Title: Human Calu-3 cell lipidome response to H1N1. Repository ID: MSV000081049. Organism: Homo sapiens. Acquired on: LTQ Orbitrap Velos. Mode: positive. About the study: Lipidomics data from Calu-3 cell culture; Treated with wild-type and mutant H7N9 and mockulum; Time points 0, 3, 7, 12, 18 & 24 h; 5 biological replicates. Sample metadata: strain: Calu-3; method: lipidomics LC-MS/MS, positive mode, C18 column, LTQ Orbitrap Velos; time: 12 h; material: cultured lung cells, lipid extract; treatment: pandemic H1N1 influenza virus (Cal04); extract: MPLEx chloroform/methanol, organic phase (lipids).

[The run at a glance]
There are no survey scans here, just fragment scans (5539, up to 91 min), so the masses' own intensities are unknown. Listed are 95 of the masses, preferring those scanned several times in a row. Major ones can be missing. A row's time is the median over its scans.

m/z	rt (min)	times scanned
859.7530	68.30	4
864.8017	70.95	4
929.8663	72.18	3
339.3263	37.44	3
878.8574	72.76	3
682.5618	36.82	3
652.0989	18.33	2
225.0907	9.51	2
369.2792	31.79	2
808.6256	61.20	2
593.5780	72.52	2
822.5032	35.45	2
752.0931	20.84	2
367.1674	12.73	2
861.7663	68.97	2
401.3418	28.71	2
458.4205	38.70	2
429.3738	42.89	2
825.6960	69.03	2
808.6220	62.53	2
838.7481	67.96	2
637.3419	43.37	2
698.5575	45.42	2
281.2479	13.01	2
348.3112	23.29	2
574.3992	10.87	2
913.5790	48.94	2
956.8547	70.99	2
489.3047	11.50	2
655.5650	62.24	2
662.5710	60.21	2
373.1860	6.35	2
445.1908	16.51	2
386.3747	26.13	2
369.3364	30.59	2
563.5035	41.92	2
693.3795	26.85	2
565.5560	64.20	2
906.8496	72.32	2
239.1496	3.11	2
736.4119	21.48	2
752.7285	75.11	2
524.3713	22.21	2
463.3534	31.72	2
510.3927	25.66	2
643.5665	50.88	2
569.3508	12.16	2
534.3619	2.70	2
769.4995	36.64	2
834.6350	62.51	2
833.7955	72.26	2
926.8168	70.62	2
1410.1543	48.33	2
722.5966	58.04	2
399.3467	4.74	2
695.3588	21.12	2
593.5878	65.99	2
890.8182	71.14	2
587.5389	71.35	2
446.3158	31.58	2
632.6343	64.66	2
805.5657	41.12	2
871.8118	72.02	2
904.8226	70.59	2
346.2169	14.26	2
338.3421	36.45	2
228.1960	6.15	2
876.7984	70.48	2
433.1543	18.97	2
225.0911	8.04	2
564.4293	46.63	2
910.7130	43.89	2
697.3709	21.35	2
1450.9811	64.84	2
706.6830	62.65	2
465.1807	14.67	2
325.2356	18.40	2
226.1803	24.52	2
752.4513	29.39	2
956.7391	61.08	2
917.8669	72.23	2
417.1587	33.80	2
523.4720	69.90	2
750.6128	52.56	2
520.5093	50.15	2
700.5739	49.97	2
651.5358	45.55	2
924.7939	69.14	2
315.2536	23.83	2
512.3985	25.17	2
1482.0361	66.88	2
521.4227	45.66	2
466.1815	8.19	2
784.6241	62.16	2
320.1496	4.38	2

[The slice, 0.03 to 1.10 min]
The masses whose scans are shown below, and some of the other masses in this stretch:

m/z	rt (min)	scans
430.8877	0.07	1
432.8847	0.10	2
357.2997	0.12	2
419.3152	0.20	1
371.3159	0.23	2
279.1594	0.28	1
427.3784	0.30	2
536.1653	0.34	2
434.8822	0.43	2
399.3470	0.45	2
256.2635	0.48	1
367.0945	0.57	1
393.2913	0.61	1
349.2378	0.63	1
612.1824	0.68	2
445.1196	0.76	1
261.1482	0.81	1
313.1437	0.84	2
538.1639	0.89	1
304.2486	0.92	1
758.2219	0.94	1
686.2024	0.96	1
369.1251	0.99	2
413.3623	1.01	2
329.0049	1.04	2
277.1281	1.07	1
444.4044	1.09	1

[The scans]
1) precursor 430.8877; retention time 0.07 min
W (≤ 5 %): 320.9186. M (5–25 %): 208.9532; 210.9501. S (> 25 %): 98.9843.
Likely inorganic or metal-containing ion. Estimated probability 0.80.

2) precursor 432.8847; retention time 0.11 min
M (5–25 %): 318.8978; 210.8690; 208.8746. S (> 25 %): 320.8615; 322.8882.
Likely inorganic or metal-containing ion. This scan alone may not settle the call. Estimated probability 0.74.

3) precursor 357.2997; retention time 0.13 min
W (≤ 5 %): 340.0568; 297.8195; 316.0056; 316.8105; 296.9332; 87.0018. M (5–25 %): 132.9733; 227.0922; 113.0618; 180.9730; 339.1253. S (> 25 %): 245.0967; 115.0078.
Composition C21H41O4+; not identified further. This scan alone may not settle the call. Much of the strong signal is not assigned to this ion.

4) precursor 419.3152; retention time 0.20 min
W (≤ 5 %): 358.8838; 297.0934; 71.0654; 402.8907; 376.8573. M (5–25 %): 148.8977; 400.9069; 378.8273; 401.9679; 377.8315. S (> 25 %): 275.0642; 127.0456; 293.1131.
Ion formula probably C26H43O4+. This scan alone may not settle the call. Much of the strong signal is not assigned to this ion.

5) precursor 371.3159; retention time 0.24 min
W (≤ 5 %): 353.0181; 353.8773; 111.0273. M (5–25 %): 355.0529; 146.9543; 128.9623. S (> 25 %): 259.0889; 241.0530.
Composition C22H43O4+; not identified further. This scan alone may not settle the call. Much of the strong signal is not assigned to this ion.

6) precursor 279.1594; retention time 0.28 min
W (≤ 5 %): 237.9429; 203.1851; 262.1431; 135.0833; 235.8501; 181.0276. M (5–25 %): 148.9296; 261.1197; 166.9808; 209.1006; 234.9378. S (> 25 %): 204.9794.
Composition C16H23O4+; not identified further. This scan alone may not settle the call. Much of the strong signal is not assigned to this ion.

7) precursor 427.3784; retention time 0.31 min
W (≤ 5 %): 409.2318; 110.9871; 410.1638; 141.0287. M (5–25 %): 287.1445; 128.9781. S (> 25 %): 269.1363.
Composition C26H51O4+; not identified further. This scan alone may not settle the call. Much of the strong signal is not assigned to this ion.

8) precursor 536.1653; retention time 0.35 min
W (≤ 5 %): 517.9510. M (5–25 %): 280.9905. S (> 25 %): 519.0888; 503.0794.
Likely siloxane background ion. This scan alone may not settle the call. Estimated probability 0.93.

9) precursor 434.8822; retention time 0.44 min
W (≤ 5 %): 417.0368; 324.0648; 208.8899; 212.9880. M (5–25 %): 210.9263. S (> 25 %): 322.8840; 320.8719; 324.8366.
Likely inorganic or metal-containing ion. This scan alone may not settle the call. Estimated probability 0.78.

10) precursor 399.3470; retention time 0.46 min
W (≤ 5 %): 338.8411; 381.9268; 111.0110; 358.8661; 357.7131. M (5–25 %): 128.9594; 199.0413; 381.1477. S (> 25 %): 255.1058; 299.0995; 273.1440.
Composition C24H47O4+; not identified further. This scan alone may not settle the call. Much of the strong signal is not assigned to this ion.

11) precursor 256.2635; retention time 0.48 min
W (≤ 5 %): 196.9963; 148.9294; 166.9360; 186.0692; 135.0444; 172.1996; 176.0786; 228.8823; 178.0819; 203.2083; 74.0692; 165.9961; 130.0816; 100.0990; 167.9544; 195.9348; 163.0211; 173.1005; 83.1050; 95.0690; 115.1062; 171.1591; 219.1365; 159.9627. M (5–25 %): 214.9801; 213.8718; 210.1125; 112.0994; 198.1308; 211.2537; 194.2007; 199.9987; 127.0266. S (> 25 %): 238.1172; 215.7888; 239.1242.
Ion formula probably C16H34NO+. Much of the strong signal is not assigned to this ion.

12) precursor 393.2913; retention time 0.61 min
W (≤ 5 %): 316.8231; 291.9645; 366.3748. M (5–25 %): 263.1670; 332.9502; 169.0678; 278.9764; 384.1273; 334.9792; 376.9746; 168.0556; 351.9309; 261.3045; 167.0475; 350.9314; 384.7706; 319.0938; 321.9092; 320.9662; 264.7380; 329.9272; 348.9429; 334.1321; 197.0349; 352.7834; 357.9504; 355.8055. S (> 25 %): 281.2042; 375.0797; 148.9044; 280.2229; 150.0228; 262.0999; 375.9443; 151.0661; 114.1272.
Fragments with one fitting formula: 168.0556 C10H6N3+, 114.1272 C7H16N+.

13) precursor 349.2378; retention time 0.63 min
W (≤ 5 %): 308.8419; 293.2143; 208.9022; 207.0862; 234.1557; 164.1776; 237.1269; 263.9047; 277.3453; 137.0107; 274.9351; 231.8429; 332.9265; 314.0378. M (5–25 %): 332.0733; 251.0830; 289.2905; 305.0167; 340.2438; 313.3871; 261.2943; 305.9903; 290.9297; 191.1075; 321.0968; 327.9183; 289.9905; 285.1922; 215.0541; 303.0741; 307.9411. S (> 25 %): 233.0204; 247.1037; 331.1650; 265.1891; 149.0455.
Ion formula probably C21H33O4+. Much of the strong signal is not assigned to this ion.

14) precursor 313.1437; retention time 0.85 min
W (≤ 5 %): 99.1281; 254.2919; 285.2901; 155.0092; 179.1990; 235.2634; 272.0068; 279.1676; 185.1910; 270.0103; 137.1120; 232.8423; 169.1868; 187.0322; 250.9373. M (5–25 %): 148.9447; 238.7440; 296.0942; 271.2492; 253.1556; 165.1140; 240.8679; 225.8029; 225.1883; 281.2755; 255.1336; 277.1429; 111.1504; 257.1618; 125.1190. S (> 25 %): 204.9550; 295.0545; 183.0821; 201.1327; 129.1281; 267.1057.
Ion formula probably C19H21O4+. This scan alone may not settle the call. Much of the strong signal is not assigned to this ion.

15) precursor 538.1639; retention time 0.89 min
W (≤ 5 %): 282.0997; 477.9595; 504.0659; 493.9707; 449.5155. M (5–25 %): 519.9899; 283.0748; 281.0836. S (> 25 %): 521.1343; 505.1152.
Ranked ion formulas (unconfirmed): C30H24N3O7+, score 0.09.

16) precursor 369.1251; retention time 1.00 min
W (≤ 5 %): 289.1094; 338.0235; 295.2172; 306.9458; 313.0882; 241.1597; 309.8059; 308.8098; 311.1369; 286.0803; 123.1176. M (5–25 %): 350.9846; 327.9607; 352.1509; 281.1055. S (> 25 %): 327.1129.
Ion formula probably C21H22O4P+. This scan alone may not settle the call.

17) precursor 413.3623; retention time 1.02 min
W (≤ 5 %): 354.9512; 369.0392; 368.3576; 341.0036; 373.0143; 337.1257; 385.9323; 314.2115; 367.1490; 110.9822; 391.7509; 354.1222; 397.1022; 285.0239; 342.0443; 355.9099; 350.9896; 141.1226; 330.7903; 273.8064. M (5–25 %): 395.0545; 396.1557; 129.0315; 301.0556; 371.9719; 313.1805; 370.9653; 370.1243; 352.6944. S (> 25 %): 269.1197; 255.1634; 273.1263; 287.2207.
Ion formula probably C25H49O4+. This scan alone may not settle the call. Much of the strong signal is not assigned to this ion.

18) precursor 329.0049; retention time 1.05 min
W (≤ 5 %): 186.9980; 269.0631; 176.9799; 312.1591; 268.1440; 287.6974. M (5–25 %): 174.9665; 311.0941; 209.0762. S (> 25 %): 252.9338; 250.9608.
Likely inorganic or metal-containing ion. Estimated probability 0.80.

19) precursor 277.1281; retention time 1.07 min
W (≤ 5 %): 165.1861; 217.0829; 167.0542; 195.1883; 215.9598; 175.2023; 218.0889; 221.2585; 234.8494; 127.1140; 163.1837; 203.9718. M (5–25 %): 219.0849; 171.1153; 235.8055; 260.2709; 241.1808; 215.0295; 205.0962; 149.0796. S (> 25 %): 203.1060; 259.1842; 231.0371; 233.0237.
Ion formula probably C12H21O7+. This scan alone may not settle the call. Much of the strong signal is not assigned to this ion.

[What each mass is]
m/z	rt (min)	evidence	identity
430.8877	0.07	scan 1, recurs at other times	probably an inorganic or metal-containing ion (perhaps background, or a peak's tail)
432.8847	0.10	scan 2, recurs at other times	probably an inorganic or metal-containing ion (perhaps background, or a peak's tail)
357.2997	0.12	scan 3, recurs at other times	probably C21H41O4+ (the spectrum may be mixed) (perhaps background, or a peak's tail)
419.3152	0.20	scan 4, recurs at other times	tentatively C26H43O4+ (the spectrum may be mixed) (perhaps background, or a peak's tail)
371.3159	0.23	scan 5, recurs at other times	probably C22H43O4+ (the spectrum may be mixed) (perhaps background, or a peak's tail)
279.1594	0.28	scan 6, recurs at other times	probably C16H23O4+ (the spectrum may be mixed) (perhaps background, or a peak's tail)
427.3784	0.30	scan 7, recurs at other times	probably C26H51O4+ (the spectrum may be mixed) (perhaps background, or a peak's tail)
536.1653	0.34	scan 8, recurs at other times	probably a siloxane background ion (perhaps background, or a peak's tail)
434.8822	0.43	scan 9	probably an inorganic or metal-containing ion
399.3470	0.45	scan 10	probably C24H47O4+ (the spectrum may be mixed)
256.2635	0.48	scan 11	tentatively C16H34NO+ (the spectrum may be mixed)
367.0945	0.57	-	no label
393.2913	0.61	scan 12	no label
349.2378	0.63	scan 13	tentatively C21H33O4+ (the spectrum may be mixed)
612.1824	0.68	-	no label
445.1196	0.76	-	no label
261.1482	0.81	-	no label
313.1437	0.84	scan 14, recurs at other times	tentatively C19H21O4+ (the spectrum may be mixed) (perhaps background, or a peak's tail)
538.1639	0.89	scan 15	no label
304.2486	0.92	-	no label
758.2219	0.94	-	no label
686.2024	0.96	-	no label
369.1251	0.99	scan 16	tentatively C21H22O4P+
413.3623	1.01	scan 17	tentatively C25H49O4+ (the spectrum may be mixed)
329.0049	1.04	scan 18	probably an inorganic or metal-containing ion
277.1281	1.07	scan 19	tentatively C12H21O7+ (the spectrum may be mixed)
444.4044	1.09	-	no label